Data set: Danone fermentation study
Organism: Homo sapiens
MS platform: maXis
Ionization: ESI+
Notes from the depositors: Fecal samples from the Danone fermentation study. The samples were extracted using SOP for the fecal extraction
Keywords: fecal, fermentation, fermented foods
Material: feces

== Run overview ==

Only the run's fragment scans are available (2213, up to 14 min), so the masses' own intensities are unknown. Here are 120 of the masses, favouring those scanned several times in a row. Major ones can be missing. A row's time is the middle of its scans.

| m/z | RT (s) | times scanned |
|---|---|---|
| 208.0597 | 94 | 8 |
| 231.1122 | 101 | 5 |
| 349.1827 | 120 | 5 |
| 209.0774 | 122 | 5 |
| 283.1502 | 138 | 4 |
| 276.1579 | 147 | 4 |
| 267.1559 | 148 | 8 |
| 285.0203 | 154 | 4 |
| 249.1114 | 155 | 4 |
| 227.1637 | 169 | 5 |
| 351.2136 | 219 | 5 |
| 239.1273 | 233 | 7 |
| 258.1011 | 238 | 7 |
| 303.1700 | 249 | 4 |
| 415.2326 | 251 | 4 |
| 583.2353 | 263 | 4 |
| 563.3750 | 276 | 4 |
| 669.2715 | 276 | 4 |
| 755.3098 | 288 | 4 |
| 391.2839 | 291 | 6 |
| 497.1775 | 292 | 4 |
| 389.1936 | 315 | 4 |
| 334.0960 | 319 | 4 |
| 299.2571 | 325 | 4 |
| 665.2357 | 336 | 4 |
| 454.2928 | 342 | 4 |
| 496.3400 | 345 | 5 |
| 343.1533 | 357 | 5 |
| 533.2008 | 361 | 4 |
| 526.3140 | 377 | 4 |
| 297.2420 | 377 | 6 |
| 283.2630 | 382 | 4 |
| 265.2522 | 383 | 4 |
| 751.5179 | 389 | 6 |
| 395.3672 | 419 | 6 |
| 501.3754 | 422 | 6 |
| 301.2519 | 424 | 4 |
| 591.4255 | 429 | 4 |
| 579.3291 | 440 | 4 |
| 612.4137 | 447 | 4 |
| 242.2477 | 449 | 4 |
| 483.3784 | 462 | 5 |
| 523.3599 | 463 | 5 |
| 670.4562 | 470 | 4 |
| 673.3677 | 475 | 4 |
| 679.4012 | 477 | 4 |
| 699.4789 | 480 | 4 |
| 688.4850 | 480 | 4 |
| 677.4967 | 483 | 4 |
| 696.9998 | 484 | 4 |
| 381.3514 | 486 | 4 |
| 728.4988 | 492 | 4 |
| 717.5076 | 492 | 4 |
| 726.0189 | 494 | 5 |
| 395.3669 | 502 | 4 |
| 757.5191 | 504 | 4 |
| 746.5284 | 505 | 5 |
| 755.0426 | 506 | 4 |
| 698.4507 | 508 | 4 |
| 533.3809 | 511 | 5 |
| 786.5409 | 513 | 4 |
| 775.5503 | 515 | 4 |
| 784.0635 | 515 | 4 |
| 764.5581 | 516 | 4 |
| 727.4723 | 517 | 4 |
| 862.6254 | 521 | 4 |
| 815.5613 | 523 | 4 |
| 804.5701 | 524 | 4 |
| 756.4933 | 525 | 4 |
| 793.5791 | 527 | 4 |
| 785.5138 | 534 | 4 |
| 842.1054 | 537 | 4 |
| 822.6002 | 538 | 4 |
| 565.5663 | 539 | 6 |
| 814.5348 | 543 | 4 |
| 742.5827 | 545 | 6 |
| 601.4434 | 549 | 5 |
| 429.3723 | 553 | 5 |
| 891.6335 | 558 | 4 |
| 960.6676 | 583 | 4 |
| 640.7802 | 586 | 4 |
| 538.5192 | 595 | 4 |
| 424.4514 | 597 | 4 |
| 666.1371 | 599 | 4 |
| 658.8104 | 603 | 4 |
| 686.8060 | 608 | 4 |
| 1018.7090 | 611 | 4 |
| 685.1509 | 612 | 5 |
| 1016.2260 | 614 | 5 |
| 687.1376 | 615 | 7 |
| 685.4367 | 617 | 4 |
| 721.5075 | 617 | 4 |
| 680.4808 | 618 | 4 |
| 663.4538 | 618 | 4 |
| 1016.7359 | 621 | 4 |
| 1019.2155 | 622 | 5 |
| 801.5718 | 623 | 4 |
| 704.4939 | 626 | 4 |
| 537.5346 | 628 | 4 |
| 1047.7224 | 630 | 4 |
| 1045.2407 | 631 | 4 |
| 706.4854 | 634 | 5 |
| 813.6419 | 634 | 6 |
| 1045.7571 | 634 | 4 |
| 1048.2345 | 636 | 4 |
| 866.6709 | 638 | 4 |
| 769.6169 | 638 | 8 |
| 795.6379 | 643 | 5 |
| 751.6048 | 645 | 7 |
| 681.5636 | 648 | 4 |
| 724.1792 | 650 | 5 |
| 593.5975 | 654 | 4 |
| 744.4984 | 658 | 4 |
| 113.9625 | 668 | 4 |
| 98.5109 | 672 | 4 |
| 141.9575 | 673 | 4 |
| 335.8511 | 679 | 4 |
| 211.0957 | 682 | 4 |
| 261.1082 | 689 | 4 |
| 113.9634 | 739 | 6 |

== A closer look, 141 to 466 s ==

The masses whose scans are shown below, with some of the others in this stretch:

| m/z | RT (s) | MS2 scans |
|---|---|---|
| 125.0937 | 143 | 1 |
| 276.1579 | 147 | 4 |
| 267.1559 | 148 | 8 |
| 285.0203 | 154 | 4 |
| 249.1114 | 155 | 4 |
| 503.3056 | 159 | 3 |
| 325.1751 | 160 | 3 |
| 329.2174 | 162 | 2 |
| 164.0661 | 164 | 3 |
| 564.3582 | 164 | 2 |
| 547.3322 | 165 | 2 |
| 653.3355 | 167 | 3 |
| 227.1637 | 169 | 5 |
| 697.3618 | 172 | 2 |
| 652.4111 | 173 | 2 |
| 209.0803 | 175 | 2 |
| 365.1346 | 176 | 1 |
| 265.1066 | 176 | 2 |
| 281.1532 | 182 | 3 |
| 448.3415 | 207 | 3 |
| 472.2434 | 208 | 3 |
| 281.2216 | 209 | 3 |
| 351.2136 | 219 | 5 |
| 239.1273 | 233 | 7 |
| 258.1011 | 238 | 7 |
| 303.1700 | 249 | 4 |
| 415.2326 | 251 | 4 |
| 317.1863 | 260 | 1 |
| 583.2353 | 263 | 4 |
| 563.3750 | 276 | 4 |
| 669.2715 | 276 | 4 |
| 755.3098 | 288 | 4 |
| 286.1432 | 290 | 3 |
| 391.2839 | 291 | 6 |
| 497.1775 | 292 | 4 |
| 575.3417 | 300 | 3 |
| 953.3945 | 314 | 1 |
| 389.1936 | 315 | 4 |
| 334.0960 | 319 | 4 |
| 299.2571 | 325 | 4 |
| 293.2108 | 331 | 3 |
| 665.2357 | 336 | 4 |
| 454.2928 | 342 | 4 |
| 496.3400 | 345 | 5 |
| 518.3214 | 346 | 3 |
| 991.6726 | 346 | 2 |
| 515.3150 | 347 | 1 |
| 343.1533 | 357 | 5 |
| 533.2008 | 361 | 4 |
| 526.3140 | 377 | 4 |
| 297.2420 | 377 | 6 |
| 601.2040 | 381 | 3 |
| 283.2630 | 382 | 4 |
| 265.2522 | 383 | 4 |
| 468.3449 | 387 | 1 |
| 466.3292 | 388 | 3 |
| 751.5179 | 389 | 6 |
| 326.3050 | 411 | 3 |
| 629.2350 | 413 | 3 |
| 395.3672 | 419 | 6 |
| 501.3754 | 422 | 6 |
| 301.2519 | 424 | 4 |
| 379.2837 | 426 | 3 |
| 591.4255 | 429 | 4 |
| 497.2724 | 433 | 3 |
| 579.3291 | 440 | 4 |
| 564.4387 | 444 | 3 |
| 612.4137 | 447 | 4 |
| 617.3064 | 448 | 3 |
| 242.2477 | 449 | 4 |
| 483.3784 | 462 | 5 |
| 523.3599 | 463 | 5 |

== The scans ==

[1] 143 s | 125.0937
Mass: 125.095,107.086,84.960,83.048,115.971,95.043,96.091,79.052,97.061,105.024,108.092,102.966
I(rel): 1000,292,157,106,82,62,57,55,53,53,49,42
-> Neutral losses: C2H4 to 97.061, C2H6O to 79.052.

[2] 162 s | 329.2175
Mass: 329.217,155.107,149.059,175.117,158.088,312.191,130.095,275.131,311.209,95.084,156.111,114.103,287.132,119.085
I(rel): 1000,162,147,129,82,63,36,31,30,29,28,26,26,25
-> Composition C15H29N4O4+; not identified further. A better scan would help confirm this.
Peak assignments:
  329.217 C15H29N4O4+ precursor
  312.191 C15H26N3O4+ (NH3 lost)
  175.117 C6H15N4O2+
  155.107 C9H15O2+
  149.059 C9H9O2+
  119.085 C9H11+
  95.084 C7H11+

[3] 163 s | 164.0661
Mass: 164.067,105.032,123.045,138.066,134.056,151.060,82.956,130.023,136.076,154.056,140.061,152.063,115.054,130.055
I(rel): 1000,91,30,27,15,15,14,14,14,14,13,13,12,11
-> Neutral losses: CH2O to 134.056. Fragments with one fitting formula: 151.060 C6H7N4O+.

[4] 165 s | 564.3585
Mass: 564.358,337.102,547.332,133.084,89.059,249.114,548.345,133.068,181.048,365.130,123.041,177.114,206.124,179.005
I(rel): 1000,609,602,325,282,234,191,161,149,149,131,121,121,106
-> Ion formula probably C24H54NO13+.

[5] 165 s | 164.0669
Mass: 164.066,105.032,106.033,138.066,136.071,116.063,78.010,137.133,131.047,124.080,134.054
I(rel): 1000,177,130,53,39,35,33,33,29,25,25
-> Neutral losses: CO to 136.071, CH4S to 116.063.

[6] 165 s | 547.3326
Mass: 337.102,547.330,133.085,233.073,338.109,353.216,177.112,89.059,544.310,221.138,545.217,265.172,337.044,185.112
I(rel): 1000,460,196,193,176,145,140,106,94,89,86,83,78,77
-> Composition C24H51O13+; not identified further. A better scan would help confirm this. Some main peaks are unassigned, so the spectrum may be mixed.

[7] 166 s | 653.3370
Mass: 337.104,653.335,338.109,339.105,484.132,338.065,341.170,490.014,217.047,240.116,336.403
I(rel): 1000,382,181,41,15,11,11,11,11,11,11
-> Ion formula probably C28H54NaO15+. This ion alone may not settle the call.
Peak assignments:
  653.335 C28H54NaO15+ precursor
  339.105 C16H19O8+

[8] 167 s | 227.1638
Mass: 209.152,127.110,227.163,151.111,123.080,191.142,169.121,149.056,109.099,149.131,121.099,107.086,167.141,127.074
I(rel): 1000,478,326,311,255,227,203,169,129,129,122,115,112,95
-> Likely formula C13H22O3 ([M+H]+, ion C13H23O3+).
Structure candidates for C13H22O3 [M+H]+, most likely first:
  6,6-dimethyl-2,5,10-undecanetrione, CC(=O)CCCC(C)(C)C(=O)CCC(C)=O (0.19)
  not listed (0.81)
Peak assignments:
  227.163 C13H23O3+ precursor
  209.152 C13H21O2+ (H2O lost)
  191.142 C13H19O+ (2 H2O lost)
  169.121 C10H17O2+ (C3H6O lost)
  151.111 C10H15O+ (C3H8O2 lost)
  149.131 C11H17+ (C2H6O3 lost)
  127.110 C8H15O+
  127.074 C7H11O2+
  123.080 C8H11O+

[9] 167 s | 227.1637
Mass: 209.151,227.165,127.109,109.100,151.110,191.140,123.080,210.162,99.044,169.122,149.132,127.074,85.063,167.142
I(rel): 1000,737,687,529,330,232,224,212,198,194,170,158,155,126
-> Neutral losses: H2O to 209.151, C2H4O2 to 167.142. Fragments with one fitting formula: 169.122 C10H17O2+, 167.142 C11H19O+, 149.132 C11H17+, 123.080 C8H11O+, 109.100 C8H13+.

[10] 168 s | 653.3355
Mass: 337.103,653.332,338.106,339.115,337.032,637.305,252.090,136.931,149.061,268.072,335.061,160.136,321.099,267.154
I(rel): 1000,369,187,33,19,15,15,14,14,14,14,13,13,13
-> Ion formula probably C28H54NaO15+. This ion alone may not settle the call.

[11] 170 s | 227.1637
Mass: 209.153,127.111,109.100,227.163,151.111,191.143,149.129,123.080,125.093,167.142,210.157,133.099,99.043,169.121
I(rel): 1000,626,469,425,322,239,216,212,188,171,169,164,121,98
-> Likely formula C13H22O3 ([M+H]+, ion C13H23O3+). A better scan would help confirm this.
Peak assignments:
  227.163 C13H23O3+ precursor
  209.153 C13H21O2+ (H2O lost)
  169.121 C10H17O2+ (C3H6O lost)
  167.142 C11H19O+ (C2H4O2 lost)
  151.111 C10H15O+ (C3H8O2 lost)
  127.111 C8H15O+
  123.080 C8H11O+
  109.100 C8H13+
  99.043 C5H7O2+

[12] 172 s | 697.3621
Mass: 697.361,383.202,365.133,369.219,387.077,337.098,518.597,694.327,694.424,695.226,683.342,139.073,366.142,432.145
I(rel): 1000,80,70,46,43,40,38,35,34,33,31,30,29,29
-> Ion formula probably C30H58NaO16+. This ion alone may not settle the call.

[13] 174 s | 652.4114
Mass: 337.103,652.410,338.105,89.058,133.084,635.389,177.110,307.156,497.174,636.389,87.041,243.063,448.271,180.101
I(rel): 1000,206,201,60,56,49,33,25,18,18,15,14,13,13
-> Ion formula probably C28H62NO15+. A better scan would help confirm this.

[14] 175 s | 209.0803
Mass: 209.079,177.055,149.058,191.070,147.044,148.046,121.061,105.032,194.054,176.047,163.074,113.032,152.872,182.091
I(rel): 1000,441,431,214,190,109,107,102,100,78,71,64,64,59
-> Composition C11H13O4+; not identified further.

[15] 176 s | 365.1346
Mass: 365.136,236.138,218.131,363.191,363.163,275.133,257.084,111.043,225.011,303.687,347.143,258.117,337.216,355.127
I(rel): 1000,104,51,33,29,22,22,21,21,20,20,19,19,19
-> Ion formula probably C20H22NaO5+. A better scan would help confirm this.

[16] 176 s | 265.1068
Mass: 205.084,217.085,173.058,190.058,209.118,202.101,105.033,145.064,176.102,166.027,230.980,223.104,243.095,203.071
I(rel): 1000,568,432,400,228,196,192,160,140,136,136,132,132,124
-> Composition C14H17O5+; not identified further.

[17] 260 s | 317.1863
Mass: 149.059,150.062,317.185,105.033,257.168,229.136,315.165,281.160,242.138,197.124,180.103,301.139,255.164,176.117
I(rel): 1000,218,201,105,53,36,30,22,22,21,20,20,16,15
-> Likely formula C18H24N2O3 ([M+H]+, ion C18H25N2O3+). A better scan would help confirm this.
Peak assignments:
  317.185 C18H25N2O3+ precursor
  149.059 C9H9O2+
  105.033 C7H5O+

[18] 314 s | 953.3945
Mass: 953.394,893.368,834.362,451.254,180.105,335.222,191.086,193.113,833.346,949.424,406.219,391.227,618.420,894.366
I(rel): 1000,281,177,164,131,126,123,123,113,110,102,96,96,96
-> Ion formula probably C44H66NaO21+. A better scan would help confirm this.

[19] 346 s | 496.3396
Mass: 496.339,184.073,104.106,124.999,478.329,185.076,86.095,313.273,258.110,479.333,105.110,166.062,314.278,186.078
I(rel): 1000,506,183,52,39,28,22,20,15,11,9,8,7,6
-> [M+H]+ of LPC 16:0, C24H50NO7P (rule-based lipid annotation). Branching and the place of the chain on the backbone are not determined.
Peak assignments:
  496.339 C24H51NO7P+ precursor
  184.073 C5H15NO4P+
  124.999 C2H6O4P+
  104.106 C5H14NO+
  86.095 C5H12N+

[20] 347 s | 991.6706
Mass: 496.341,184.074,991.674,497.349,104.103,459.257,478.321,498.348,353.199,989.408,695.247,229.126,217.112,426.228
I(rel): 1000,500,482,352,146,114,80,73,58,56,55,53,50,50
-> Elutes with scan 19, and together they fit one molecule, C24H50NO7P, as [M+H]+ there and [2M+H]+ here. Tentatively the lipid LPC 16:0 (C24H50NO7P, [2M+H]+). This ion alone may not settle the call.
Peak assignments:
  991.674 C48H101N2O14P2+ precursor
  459.257 C23H39O9+
  426.228 C22H38NO3P2+

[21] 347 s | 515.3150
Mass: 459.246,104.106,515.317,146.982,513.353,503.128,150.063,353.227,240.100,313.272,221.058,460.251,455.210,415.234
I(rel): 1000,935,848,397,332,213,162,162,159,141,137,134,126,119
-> Unknown.

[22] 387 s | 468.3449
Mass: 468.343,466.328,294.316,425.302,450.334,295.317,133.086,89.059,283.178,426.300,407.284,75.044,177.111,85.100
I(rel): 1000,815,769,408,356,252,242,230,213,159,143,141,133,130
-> Ion formula probably C23H51NO6P+. This spectrum alone may not be enough to confirm it.

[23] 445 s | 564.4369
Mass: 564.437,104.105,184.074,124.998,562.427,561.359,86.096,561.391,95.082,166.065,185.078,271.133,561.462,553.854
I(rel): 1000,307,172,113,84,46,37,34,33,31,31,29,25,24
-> Ion formula probably C30H63NO6P+.

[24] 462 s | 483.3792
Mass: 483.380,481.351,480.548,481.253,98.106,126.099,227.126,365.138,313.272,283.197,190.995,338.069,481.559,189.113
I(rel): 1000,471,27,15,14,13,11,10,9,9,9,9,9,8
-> Ion formula probably C30H52NaO3+. A better scan would help confirm this.

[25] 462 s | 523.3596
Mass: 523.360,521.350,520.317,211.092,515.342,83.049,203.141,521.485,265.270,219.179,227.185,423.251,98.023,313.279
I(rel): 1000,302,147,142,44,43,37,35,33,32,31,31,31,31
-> Ion formula probably C28H52NaO7+. A better scan would help confirm this.

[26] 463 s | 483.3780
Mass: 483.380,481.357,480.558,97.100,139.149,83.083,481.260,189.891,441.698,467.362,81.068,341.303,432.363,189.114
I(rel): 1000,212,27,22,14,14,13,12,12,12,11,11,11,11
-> Ion formula probably C30H52NaO3+. A better scan would help confirm this.

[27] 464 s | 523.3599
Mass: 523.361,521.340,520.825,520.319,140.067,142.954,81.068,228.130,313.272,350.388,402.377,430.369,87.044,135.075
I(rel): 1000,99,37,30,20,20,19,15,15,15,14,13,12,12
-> Ion formula probably C30H51O7+. A better scan would help confirm this.

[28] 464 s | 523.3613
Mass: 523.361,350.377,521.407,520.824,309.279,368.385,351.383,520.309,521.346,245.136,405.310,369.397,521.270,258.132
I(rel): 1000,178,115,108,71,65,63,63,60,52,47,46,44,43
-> Ion formula probably C30H51O7+. A better scan would help confirm this.

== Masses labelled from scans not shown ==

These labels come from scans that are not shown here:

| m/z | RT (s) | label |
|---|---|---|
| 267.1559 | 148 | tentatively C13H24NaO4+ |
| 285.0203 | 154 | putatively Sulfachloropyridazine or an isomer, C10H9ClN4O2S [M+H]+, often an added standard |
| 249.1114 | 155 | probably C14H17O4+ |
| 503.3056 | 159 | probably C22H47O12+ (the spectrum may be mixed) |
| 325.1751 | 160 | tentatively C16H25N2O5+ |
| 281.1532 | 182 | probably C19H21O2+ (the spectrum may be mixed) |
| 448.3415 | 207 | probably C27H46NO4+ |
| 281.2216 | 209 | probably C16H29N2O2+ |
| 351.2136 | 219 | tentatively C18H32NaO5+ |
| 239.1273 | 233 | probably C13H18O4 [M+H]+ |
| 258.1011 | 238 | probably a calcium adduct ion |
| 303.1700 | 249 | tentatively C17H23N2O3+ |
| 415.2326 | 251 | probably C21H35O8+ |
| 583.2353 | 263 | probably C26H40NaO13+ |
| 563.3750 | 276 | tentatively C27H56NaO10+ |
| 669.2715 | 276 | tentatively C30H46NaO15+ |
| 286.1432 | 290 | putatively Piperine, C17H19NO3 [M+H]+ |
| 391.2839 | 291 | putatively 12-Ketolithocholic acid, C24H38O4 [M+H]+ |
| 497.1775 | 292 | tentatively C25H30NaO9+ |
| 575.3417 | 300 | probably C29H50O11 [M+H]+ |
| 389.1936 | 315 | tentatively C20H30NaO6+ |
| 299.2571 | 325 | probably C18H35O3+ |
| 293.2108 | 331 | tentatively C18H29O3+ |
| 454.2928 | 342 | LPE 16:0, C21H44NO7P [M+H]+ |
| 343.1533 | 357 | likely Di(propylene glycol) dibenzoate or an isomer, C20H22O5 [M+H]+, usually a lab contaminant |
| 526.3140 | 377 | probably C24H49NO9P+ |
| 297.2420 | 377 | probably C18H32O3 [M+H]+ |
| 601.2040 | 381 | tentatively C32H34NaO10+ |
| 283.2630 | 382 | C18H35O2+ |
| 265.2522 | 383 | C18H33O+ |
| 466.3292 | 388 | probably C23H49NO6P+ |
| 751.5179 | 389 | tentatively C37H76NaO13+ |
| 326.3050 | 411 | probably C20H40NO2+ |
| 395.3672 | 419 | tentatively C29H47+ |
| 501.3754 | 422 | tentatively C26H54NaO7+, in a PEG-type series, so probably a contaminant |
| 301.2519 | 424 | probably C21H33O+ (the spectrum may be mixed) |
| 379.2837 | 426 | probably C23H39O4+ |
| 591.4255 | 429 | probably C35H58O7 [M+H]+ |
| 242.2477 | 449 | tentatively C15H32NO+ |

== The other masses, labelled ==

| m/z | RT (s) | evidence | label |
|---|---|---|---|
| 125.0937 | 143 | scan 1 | unlabelled |
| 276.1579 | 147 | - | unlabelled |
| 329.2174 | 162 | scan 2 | probably C15H29N4O4+ |
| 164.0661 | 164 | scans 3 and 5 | unlabelled |
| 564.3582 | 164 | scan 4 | tentatively C24H54NO13+, in a PEG-type series, so probably a contaminant |
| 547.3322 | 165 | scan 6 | probably C24H51O13+ (the spectrum may be mixed) |
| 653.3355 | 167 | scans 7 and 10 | tentatively C28H54NaO15+ |
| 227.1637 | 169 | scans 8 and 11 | probably C13H22O3 [M+H]+ |
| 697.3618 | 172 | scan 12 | tentatively C30H58NaO16+ |
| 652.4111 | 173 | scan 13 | tentatively C28H62NO15+, in a PEG-type series, so probably a contaminant |
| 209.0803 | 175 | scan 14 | probably C11H13O4+ |
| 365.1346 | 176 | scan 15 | tentatively C20H22NaO5+ |
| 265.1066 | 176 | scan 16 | probably C14H17O5+ |
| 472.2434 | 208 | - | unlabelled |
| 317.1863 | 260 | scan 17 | probably C18H24N2O3 [M+H]+ |
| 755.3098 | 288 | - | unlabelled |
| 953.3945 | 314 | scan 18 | tentatively C44H66NaO21+ |
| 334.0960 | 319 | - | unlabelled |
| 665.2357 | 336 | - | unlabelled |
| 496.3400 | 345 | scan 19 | LPC 16:0, C24H50NO7P [M+H]+ |
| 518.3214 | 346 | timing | probably [M+Na]+ of the molecule that gives 496.3400 (LPC 16:0) |
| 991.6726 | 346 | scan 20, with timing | probably [2M+H]+ of the molecule that gives 496.3400 (LPC 16:0) |
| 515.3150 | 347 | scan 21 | unlabelled |
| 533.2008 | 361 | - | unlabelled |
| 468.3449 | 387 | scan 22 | tentatively C23H51NO6P+ |
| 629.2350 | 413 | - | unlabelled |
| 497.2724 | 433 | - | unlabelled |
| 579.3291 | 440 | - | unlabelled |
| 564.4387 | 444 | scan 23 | tentatively C30H63NO6P+ |
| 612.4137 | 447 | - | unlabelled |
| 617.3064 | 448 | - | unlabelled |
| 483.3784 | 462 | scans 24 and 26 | tentatively C30H52NaO3+ |
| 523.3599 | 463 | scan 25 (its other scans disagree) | tentatively C28H52NaO7+ |

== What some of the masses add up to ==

- At 345 s, 3 masses probably come from one molecule, LPC 16:0 (C24H50NO7P): 496.3400 [M+H]+, 518.3214 [M+Na]+ and 991.6726 [2M+H]+.